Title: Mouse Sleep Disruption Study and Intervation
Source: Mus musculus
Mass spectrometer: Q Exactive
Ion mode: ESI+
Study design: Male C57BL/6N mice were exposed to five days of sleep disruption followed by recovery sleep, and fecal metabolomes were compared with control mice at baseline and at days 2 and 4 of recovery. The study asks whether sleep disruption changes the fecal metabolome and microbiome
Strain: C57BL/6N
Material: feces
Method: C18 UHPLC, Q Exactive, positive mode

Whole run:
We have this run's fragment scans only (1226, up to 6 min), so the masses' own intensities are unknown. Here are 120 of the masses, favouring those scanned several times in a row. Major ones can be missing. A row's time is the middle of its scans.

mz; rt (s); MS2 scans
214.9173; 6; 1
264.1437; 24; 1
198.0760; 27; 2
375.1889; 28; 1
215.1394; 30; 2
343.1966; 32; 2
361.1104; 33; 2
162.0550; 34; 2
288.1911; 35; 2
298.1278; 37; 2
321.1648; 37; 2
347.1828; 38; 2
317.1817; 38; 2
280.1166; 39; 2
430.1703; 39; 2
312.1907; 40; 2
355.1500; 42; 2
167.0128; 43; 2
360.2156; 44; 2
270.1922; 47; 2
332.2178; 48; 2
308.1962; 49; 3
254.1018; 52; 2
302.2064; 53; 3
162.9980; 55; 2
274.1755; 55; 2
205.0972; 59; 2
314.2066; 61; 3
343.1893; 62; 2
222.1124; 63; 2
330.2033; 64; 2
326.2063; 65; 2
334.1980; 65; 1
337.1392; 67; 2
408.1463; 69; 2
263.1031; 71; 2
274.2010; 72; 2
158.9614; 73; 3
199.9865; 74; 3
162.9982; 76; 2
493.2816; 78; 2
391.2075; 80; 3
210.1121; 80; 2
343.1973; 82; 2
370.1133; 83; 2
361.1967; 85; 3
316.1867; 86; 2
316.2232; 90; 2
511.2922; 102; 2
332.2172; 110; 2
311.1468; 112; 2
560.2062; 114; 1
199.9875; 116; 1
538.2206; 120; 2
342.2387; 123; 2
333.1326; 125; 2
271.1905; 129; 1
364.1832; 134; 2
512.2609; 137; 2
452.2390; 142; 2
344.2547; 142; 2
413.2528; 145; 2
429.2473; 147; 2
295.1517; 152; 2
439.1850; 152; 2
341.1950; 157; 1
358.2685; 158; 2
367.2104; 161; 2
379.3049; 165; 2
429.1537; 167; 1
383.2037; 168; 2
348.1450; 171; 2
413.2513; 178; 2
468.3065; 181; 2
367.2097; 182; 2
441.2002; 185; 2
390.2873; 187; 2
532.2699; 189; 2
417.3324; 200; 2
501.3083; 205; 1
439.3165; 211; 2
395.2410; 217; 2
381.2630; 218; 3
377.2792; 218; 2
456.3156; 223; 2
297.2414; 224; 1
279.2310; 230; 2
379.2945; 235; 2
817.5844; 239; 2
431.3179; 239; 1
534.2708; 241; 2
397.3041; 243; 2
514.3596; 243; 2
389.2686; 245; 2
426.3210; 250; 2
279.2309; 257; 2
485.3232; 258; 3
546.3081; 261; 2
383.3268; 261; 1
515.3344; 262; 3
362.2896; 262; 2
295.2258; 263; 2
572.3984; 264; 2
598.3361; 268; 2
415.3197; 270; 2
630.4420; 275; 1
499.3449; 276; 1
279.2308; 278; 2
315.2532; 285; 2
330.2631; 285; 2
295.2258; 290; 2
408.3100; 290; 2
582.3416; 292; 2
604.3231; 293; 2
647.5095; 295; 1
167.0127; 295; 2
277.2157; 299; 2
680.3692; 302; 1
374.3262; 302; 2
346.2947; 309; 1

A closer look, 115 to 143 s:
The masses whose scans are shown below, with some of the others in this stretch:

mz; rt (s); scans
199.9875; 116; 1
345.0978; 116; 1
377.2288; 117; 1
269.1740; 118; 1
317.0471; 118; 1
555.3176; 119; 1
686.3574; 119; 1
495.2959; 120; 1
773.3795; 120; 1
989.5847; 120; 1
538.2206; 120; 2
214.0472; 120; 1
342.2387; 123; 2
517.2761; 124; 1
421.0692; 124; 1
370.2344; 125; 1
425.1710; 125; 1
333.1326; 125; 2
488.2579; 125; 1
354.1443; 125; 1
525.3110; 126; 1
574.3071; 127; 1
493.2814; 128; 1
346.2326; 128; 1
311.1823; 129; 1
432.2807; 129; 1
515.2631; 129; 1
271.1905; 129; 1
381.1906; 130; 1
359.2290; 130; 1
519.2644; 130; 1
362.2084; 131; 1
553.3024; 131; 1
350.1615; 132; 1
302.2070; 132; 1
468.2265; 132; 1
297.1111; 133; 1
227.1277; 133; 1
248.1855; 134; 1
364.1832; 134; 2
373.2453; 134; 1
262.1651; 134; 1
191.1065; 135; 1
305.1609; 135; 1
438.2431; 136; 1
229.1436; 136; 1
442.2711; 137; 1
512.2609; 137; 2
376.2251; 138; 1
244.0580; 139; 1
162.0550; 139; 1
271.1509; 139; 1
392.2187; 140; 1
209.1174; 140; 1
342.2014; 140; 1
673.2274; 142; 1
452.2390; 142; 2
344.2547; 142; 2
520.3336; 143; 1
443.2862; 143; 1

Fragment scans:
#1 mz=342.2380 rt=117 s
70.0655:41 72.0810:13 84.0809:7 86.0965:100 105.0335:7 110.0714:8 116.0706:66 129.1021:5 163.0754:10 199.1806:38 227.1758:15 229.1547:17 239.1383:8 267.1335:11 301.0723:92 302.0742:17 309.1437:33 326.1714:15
Tentatively Ile-Ile-Pro, CCC(C)C(N)C(=O)NC(C(=O)N1CCCC1C(=O)O)C(C)CC or a related isomer (C17H31N3O4, [M+H]+). Class: Carboxylic acids and derivatives.
Chance of each structure for C17H31N3O4 [M+H]+:
Ile-Ile-Pro, CCC(C)C(N)C(=O)NC(C(=O)N1CCCC1C(=O)O)C(C)CC (23%)
Ile-Leu-Pro, CCC(C)C(N)C(=O)NC(CC(C)C)C(=O)N1CCCC1C(=O)O (8%)
Leu-Ile-Pro, CCC(C)C(NC(=O)C(N)CC(C)C)C(=O)N1CCCC1C(=O)O (5%)
Leu-Leu-Pro, CC(C)CC(N)C(=O)NC(CC(C)C)C(=O)N1CCCC1C(=O)O (5%)
not listed (59%)
Peak assignments:
70.0655 C4H8N+
72.0810 C4H10N+
84.0809 C5H10N+
86.0965 C5H12N+
105.0335 C7H5O+
110.0714 C5H8N3+
116.0706 C5H10NO2+
129.1021 C6H13N2O+
163.0754 C10H11O2+
199.1806 C11H23N2O+
227.1758 C12H23N2O2+
229.1547 C11H21N2O3+
239.1383 C12H19N2O3+

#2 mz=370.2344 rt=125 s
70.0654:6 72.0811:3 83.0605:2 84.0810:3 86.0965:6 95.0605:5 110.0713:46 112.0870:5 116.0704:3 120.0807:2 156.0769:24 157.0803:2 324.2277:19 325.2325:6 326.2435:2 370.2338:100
Tentative composition C18H32N3O5+. Class: Carboxylic acids and derivatives.
Peak assignments:
70.0654 C4H8N+
72.0811 C4H10N+
83.0605 C4H7N2+
84.0810 C5H10N+
86.0965 C5H12N+
95.0605 C5H7N2+
110.0713 C5H8N3+
112.0870 C5H10N3+
116.0704 C5H10NO2+
156.0769 C6H10N3O2+
324.2277 C17H30N3O3+ (loss of CH2O2)
326.2435 C17H32N3O3+ (loss of CO2)
370.2338 C18H32N3O5+ precursor

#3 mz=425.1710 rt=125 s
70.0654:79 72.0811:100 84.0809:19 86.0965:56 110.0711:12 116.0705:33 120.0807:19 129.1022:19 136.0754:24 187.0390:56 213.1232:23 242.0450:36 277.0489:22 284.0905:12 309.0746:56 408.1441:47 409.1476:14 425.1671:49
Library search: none. Ranked ion formulas (unconfirmed): C23H25N2O6+, score 0.66; C18H30N2NaO6S+, score 0.21; C15H29N4O8S+, score 0.12. If C23H25N2O6+: peaks explained: 408.1441 C23H22NO6+, 309.0746 C18H13O5+, 284.0905 C16H14NO4+, 277.0489 C17H9O4+, 242.0450 C13H8NO4+, 213.1232 C10H17N2O3+, 187.0390 C11H7O3+, 136.0754 C8H10NO+, 129.1022 C6H13N2O+, 120.0807 C8H10N+, 116.0705 C5H10NO2+, 86.0965 C5H12N+, 84.0809 C5H10N+, 72.0811 C4H10N+, 70.0654 C4H8N+. Neutral losses: NH3 to 408.1441.

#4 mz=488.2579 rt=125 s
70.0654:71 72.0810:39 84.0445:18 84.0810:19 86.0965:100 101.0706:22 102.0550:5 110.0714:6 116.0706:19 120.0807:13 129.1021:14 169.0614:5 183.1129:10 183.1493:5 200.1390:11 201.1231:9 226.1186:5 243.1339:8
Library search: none. Formula: undetermined. By mass alone: 120.0807 C8H10N+, 116.0706 C5H10NO2+, 102.0550 C4H8NO2+, 101.0706 C4H9N2O+, 86.0965 C5H12N+, 84.0810 C5H10N+, 84.0445 C4H6NO+, 72.0810 C4H10N+, 70.0654 C4H8N+. Commonly read as 86.0965 (leucine or isoleucine immonium), 84.0810 (lysine or pipecolate immonium), 84.0445 (glutamate or glutamine fragment), though other structures fit.

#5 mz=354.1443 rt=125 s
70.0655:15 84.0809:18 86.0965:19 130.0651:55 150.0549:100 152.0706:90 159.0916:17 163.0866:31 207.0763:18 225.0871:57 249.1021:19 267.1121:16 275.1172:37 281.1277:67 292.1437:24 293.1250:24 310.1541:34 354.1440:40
C19H20N3O4+; most likely C19H19N3O4 as [M+H]+. No structure assigned.
Chance of each structure for C19H19N3O4 [M+H]+:
Cc1ncc(CO)c(C2NC(C(=O)O)Cc3c2[nH]c2ccccc32)c1O (46%)
Cc1ncc(CO)c(C=NC(Cc2c[nH]c3ccccc23)C(=O)O)c1O (9%)
O=C(O)C1=CC(=CC=NC(Cc2c[nH]c3ccccc23)C(=O)O)CCN1 (3%)
not listed (42%)
Peak assignments:
70.0655 C4H8N+
84.0809 C5H10N+
86.0965 C5H12N+
130.0651 C9H8N+
150.0549 C8H8NO2+
152.0706 C8H10NO2+
159.0916 C10H11N2+
163.0866 C9H11N2O+
207.0763 C10H11N2O3+
225.0871 C10H13N2O4+
249.1021 C16H13N2O+
267.1121 C16H15N2O2+ (loss of C3H5NO2)
275.1172 C18H15N2O+ (loss of CH5NO3)
281.1277 C17H17N2O2+ (loss of C2H3NO2)
292.1437 C18H18N3O+ (loss of CH2O3)
310.1541 C18H20N3O2+ (loss of CO2)
354.1440 C19H20N3O4+ precursor

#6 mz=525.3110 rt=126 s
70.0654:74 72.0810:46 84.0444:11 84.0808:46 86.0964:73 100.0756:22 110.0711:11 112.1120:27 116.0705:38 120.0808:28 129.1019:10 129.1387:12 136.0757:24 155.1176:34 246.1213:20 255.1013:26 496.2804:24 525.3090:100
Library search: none. Formula: undetermined. By mass alone: 129.1387 C7H17N2+, 120.0808 C8H10N+, 116.0705 C5H10NO2+, 112.1120 C7H14N+, 86.0964 C5H12N+, 84.0808 C5H10N+, 84.0444 C4H6NO+, 72.0810 C4H10N+, 70.0654 C4H8N+. Commonly read as 120.0808 (phenylalanine immonium), 86.0964 (leucine or isoleucine immonium), 84.0808 (lysine or pipecolate immonium), though other structures fit.

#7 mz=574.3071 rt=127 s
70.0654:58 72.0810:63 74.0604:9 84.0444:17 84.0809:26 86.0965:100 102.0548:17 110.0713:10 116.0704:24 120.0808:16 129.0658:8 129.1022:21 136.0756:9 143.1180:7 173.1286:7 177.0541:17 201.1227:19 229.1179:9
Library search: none. Formula: undetermined. By mass alone: 120.0808 C8H10N+, 116.0704 C5H10NO2+, 102.0548 C4H8NO2+, 86.0965 C5H12N+, 84.0809 C5H10N+, 84.0444 C4H6NO+, 74.0604 C3H8NO+, 72.0810 C4H10N+, 70.0654 C4H8N+. Commonly read as 120.0808 (phenylalanine immonium), 86.0965 (leucine or isoleucine immonium), 84.0809 (lysine or pipecolate immonium), though other structures fit.

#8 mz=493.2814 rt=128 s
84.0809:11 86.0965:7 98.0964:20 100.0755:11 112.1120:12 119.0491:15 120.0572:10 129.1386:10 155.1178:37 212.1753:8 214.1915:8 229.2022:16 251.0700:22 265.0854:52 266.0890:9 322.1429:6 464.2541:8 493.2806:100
Tentatively O=C1C2c3cc(ccc3OC2c2ccc(O)cc2)C2CC(O)=NCCCN1CCCCNCCCN2 or a related isomer (C28H36N4O4, [M+H]+). Class: 2-arylbenzofuran flavonoids.
Chance of each structure for C28H36N4O4 [M+H]+:
O=C1C2c3cc(ccc3OC2c2ccc(O)cc2)C2CC(O)=NCCCN1CCCCNCCCN2 (35%)
O=C1CC2NCCCNCCCCN(CCCN1)C(=O)C=Cc1ccc(O)c(c1)Oc1ccc2cc1 (12%)
O=C1CC2NCCCNCCCCN(CCCN1)C(=O)C1c3c(cccc32)OC1c1ccc(O)cc1 (11%)
O=C1CC2NCCCCNCCCN(CCCN1)C(=O)C1c3cc2ccc3OC1c1ccc(O)cc1 (6%)
not listed (36%)
Peak assignments:
84.0809 C5H10N+
86.0965 C5H12N+
98.0964 C6H12N+
100.0755 C5H10NO+
112.1120 C7H14N+
119.0491 C8H7O+
120.0572 C8H8O+•
129.1386 C7H17N2+
155.1178 C8H15N2O+
212.1753 C11H22N3O+
214.1915 C11H24N3O+
229.2022 C11H25N4O+
251.0700 C16H11O3+
265.0854 C17H13O3+
322.1429 C20H20NO3+
464.2541 C27H34N3O4+ (loss of CH3N)
493.2806 C28H37N4O4+ precursor

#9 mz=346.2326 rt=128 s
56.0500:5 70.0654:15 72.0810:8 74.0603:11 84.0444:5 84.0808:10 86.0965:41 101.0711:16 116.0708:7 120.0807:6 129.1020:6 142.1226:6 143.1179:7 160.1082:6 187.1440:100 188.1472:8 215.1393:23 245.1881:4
C16H32N3O5+; most likely C16H31N3O5 as [M+H]+. No structure assigned. A better scan would help confirm this.
Peak assignments:
56.0500 C3H6N+
70.0654 C4H8N+
72.0810 C4H10N+
74.0603 C3H8NO+
84.0444 C4H6NO+
84.0808 C5H10N+
86.0965 C5H12N+
101.0711 C4H9N2O+
116.0708 C5H10NO2+
120.0807 C8H10N+
129.1020 C6H13N2O+
142.1226 C8H16NO+
143.1179 C7H15N2O+
160.1082 C6H14N3O2+
187.1440 C9H19N2O2+
215.1393 C10H19N2O3+

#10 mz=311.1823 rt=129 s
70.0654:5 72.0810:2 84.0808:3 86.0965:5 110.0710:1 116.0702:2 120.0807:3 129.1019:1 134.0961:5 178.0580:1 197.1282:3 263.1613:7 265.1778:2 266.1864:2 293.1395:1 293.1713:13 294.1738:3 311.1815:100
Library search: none. Ranked ion formulas (unconfirmed): C12H27N2O7+, score 0.13. Neutral losses: H2O to 293.1713, CH2O2 to 265.1778. By mass alone: 134.0961 C9H12N+, 120.0807 C8H10N+, 116.0702 C5H10NO2+, 86.0965 C5H12N+, 84.0808 C5H10N+, 72.0810 C4H10N+, 70.0654 C4H8N+. Commonly read as 120.0807 (phenylalanine immonium), 86.0965 (leucine or isoleucine immonium), 84.0808 (lysine or pipecolate immonium), though other structures fit.

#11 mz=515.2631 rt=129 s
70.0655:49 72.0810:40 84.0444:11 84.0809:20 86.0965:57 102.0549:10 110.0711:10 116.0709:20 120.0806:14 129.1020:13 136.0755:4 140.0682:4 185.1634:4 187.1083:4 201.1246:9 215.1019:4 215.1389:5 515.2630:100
Elutes with scan 8, and together they fit one molecule, C28H36N4O4, as [M+H]+ there and [M+Na]+ here. Tentatively O=C1C2c3cc(ccc3OC2c2ccc(O)cc2)C2CC(O)=NCCCN1CCCCNCCCN2 or a related isomer (C28H36N4O4, [M+Na]+). Another ion of the same compound would help confirm this.
Peak assignments:
70.0655 C4H8N+
72.0810 C4H10N+
84.0444 C4H6NO+
84.0809 C5H10N+
86.0965 C5H12N+
102.0549 C4H8NO2+
110.0711 C5H8N3+
116.0709 C5H10NO2+
120.0806 C8H10N+
129.1020 C6H13N2O+
136.0755 C8H10NO+
140.0682 C5H11NNaO2+
185.1634 C10H21N2O+
215.1019 C9H15N2O4+
515.2630 C28H36N4NaO4+ precursor

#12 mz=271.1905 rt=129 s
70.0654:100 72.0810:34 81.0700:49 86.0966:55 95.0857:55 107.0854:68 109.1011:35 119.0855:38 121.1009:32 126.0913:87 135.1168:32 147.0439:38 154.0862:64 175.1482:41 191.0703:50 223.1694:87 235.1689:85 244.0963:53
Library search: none. Formula: undetermined. Neutral losses: 2 H2O to 235.1689. By mass alone: 135.1168 C10H15+, 121.1009 C9H13+, 109.1011 C8H13+, 107.0854 C8H11+, 95.0857 C7H11+, 86.0966 C5H12N+, 81.0700 C6H9+, 72.0810 C4H10N+, 70.0654 C4H8N+. Commonly read as 86.0966 (leucine or isoleucine immonium), 70.0654 (proline immonium), though other structures fit.

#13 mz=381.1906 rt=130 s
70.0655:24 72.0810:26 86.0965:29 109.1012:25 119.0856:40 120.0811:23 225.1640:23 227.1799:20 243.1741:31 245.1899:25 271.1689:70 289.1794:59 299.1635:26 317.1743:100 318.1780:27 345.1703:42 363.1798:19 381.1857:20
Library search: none. Formula: undetermined. Neutral losses: H2O to 363.1798, 2 H2O to 345.1703, CH2O2 + H2O to 317.1743. By mass alone: 120.0811 C8H10N+, 119.0856 C9H11+, 109.1012 C8H13+, 86.0965 C5H12N+, 72.0810 C4H10N+, 70.0655 C4H8N+. Commonly read as 120.0811 (phenylalanine immonium), 86.0965 (leucine or isoleucine immonium), 70.0655 (proline immonium), though other structures fit.

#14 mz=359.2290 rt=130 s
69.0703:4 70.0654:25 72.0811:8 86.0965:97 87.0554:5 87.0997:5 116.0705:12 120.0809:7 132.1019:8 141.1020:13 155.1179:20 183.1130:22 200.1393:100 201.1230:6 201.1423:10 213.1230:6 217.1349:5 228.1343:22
Tentatively Asn-Leu-Ile, CCC(C)C(NC(=O)C(CC(C)C)NC(=O)C(N)CC(N)=O)C(=O)O or a related isomer (C16H30N4O5, [M+H]+). Class: Polypeptides.
Peak assignments:
69.0703 C5H9+
70.0654 C4H8N+
72.0811 C4H10N+
86.0965 C5H12N+
87.0554 C3H7N2O+
116.0705 C5H10NO2+
120.0809 C8H10N+
132.1019 C6H14NO2+
141.1020 C7H13N2O+
155.1179 C8H15N2O+
183.1130 C9H15N2O2+
200.1393 C9H18N3O2+
201.1230 C9H17N2O3+
213.1230 C10H17N2O3+
217.1349 C13H17N2O+
228.1343 C10H18N3O3+

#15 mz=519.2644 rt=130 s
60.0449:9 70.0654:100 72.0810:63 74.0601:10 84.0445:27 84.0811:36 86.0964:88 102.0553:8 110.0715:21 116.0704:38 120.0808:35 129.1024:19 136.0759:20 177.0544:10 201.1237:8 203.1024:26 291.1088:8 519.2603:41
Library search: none. Formula: undetermined. By mass alone: 120.0808 C8H10N+, 116.0704 C5H10NO2+, 102.0553 C4H8NO2+, 86.0964 C5H12N+, 84.0811 C5H10N+, 84.0445 C4H6NO+, 74.0601 C3H8NO+, 72.0810 C4H10N+, 70.0654 C4H8N+, 60.0449 C2H6NO+. Commonly read as 120.0808 (phenylalanine immonium), 86.0964 (leucine or isoleucine immonium), 84.0811 (lysine or pipecolate immonium), though other structures fit.

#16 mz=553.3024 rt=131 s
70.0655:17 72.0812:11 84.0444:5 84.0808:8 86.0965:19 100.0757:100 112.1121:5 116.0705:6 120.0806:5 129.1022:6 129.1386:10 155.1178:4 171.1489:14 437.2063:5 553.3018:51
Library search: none. Formula: undetermined. By mass alone: 129.1386 C7H17N2+, 120.0806 C8H10N+, 116.0705 C5H10NO2+, 86.0965 C5H12N+, 84.0808 C5H10N+, 72.0812 C4H10N+, 70.0655 C4H8N+. Commonly read as 86.0965 (leucine or isoleucine immonium), 70.0655 (proline immonium), though other structures fit.

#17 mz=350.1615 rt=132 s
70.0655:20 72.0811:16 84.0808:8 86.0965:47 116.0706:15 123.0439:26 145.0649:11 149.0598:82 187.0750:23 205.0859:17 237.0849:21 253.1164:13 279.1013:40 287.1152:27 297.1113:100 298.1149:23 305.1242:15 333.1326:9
Tentative composition C18H24NO6+. This spectrum alone may not be enough to confirm it.
Peak assignments:
70.0655 C4H8N+
72.0811 C4H10N+
84.0808 C5H10N+
86.0965 C5H12N+
116.0706 C5H10NO2+
123.0439 C7H7O2+
145.0649 C10H9O+
149.0598 C9H9O2+
187.0750 C12H11O2+
205.0859 C12H13O3+
279.1013 C18H15O3+
287.1152 C16H17NO4+•
297.1113 C18H17O4+ (loss of 2 H2O + NH3)
305.1242 C16H19NO5+•
333.1326 C18H21O6+ (loss of NH3)

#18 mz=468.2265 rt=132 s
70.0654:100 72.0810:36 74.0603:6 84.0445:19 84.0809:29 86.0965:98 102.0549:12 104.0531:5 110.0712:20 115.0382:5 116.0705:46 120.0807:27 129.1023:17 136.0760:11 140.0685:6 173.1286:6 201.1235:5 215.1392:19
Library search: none. Formula: undetermined. By mass alone: 120.0807 C8H10N+, 116.0705 C5H10NO2+, 102.0549 C4H8NO2+, 86.0965 C5H12N+, 84.0809 C5H10N+, 84.0445 C4H6NO+, 74.0603 C3H8NO+, 72.0810 C4H10N+, 70.0654 C4H8N+. Commonly read as 120.0807 (phenylalanine immonium), 86.0965 (leucine or isoleucine immonium), 84.0809 (lysine or pipecolate immonium), though other structures fit.

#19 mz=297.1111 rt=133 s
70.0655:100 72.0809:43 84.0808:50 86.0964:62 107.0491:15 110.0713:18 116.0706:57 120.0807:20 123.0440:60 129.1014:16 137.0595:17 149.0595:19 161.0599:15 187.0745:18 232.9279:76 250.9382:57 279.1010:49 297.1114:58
Tentative composition C13H18ClN4O2+.
Peak assignments:
70.0655 C4H8N+
72.0809 C4H10N+
84.0808 C5H10N+
86.0964 C5H12N+
107.0491 C7H7O+
110.0713 C5H8N3+
116.0706 C5H10NO2+
120.0807 C8H10N+
129.1014 C6H13N2O+
279.1010 C13H16ClN4O+ (loss of H2O)
297.1114 C13H18ClN4O2+ precursor

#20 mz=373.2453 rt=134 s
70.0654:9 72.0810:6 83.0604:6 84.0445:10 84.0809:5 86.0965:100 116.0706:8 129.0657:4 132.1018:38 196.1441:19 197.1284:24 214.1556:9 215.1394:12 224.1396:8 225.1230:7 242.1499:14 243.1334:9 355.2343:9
Tentatively Gln-Leu-Ile, CCC(C)C(NC(=O)C(CC(C)C)NC(=O)C(N)CCC(N)=O)C(=O)O or a related isomer (C17H32N4O5, [M+H]+). Class: Carboxylic acids and derivatives.
Peak assignments:
70.0654 C4H8N+
72.0810 C4H10N+
83.0604 C4H7N2+
84.0445 C4H6NO+
84.0809 C5H10N+
86.0965 C5H12N+
116.0706 C5H10NO2+
129.0657 C5H9N2O2+
132.1018 C6H14NO2+
196.1441 C10H18N3O+
197.1284 C10H17N2O2+
214.1556 C10H20N3O2+
215.1394 C10H19N2O3+
224.1396 C11H18N3O2+
225.1230 C11H17N2O3+
242.1499 C11H20N3O3+
243.1334 C11H19N2O4+
355.2343 C17H31N4O4+ (loss of H2O)

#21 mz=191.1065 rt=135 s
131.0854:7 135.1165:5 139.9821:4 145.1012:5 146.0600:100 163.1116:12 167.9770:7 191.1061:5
The ion is C12H15O2+. Much of the strong signal is not assigned to this ion.

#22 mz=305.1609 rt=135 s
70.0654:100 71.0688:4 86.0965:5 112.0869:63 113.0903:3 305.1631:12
Tentative composition C15H21N4O3+.
Chance of each structure for C15H20N4O3 [M+H]+:
COc1cc(C=CC(=O)NC2CCCN2C(=N)N)ccc1O (in silico) (13%)
not listed (87%)
Peak assignments:
70.0654 C4H8N+
86.0965 C5H12N+
112.0869 C5H10N3+
305.1631 C15H21N4O3+ precursor

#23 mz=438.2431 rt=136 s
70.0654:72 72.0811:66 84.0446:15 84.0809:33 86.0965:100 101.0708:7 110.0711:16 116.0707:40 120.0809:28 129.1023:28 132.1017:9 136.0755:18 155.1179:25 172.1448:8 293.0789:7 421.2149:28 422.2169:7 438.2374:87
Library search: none. Ranked ion formulas (unconfirmed): C18H36N3O9+, score 0.78; C22H36N3O4S+, score 0.19. If C18H36N3O9+: peaks explained: 421.2149 C18H33N2O9+, 172.1448 C8H18N3O+, 155.1179 C8H15N2O+, 136.0755 C8H10NO+, 132.1017 C6H14NO2+, 129.1023 C6H13N2O+, 120.0809 C8H10N+, 116.0707 C5H10NO2+, 110.0711 C5H8N3+, 101.0708 C4H9N2O+, 86.0965 C5H12N+, 84.0809 C5H10N+, 84.0446 C4H6NO+, 72.0811 C4H10N+, 70.0654 C4H8N+. Neutral losses: NH3 to 421.2149.

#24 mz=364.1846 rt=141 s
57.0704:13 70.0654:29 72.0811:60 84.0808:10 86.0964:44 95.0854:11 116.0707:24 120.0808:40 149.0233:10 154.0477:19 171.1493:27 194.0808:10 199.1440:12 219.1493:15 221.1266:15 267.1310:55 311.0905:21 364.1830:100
C16H27N3NaO5+; most likely C16H27N3O5 as [M+Na]+. No structure assigned. Another ion of the same compound would help confirm this.
Peak assignments:
57.0704 C4H9+
70.0654 C4H8N+
72.0811 C4H10N+
84.0808 C5H10N+
86.0964 C5H12N+
95.0854 C7H11+
116.0707 C5H10NO2+
120.0808 C8H10N+
149.0233 C8H5O3+
154.0477 C5H9NNaO3+
171.1493 C9H19N2O+
194.0808 C10H12NO3+
199.1440 C10H19N2O2+
219.1493 C13H19N2O+
221.1266 C10H18N2NaO2+
267.1310 C11H20N2NaO4+ (loss of C5H7NO)
364.1830 C16H27N3NaO5+ precursor

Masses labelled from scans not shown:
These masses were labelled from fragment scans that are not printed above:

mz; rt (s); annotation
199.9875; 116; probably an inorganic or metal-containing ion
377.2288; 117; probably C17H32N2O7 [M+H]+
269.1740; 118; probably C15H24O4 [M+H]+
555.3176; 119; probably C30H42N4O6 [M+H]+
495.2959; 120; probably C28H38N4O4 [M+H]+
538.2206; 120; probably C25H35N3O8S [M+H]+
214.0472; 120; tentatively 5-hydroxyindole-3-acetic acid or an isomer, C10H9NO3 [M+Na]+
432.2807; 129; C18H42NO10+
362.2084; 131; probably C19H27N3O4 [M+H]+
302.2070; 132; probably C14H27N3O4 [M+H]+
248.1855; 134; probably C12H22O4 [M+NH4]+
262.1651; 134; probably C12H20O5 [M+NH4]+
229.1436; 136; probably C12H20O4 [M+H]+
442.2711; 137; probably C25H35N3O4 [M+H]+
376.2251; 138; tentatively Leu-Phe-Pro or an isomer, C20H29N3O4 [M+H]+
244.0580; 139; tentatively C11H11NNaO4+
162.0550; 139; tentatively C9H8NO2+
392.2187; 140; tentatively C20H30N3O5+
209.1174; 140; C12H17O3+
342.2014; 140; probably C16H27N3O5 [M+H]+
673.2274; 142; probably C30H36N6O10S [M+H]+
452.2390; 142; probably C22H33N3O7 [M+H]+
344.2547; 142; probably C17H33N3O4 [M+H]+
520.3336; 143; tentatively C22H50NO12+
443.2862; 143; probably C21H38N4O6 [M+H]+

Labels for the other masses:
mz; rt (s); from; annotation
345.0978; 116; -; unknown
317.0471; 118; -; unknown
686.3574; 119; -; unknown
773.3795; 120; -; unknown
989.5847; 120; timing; probably [2M+H]+ of the molecule that gives 495.2959 (C28H38N4O4)
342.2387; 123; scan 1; tentatively Ile-Ile-Pro or an isomer, C17H31N3O4 [M+H]+
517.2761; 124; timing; probably [M+Na]+ of the molecule that gives 495.2959 (C28H38N4O4)
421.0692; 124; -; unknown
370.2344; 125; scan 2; tentatively C18H32N3O5+
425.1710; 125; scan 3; unknown
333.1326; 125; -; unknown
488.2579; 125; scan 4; unknown
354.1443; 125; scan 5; probably C19H19N3O4 [M+H]+
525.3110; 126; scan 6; unknown
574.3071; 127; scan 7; unknown
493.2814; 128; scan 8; tentatively O=C1C2c3cc(ccc3OC2c2ccc(O)cc2)C2CC(O)=NCCCN1CCCCNCCCN2 or an isomer, C28H36N4O4 [M+H]+
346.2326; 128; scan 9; probably C16H31N3O5 [M+H]+
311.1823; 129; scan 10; unknown
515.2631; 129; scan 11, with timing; probably [M+Na]+ of the molecule that gives 493.2814 (C28H36N4O4)
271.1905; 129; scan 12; unknown
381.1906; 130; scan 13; unknown
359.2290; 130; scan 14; tentatively Asn-Leu-Ile or an isomer, C16H30N4O5 [M+H]+
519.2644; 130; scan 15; unknown
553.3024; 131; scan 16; unknown
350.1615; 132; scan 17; tentatively C18H24NO6+
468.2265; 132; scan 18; unknown
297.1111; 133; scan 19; tentatively C13H18ClN4O2+
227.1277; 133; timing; probably [M+H-H2O]+ of the molecule that gives 262.1651 (C12H20O5)
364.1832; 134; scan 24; probably C16H27N3O5 [M+Na]+
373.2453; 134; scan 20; tentatively Gln-Leu-Ile or an isomer, C17H32N4O5 [M+H]+
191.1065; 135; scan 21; probably C12H15O2+ (the spectrum may be mixed)
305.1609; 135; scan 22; tentatively C15H21N4O3+
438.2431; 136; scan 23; unknown
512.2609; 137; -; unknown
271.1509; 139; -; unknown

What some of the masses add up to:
- At 120 s, 3 masses probably come from one molecule, C28H38N4O4: 495.2959 [M+H]+, 517.2761 [M+Na]+ and 989.5847 [2M+H]+.
- At 128 s, 2 masses probably come from one molecule, tentatively O=C1C2c3cc(ccc3OC2c2ccc(O)cc2)C2CC(O)=NCCCN1CCCCNCCCN2 or an isomer (C28H36N4O4): 493.2814 [M+H]+ and 515.2631 [M+Na]+.
- At 134 s, 2 masses probably come from one molecule, C12H20O5: 262.1651 [M+NH4]+ and 227.1277 [M+H-H2O]+.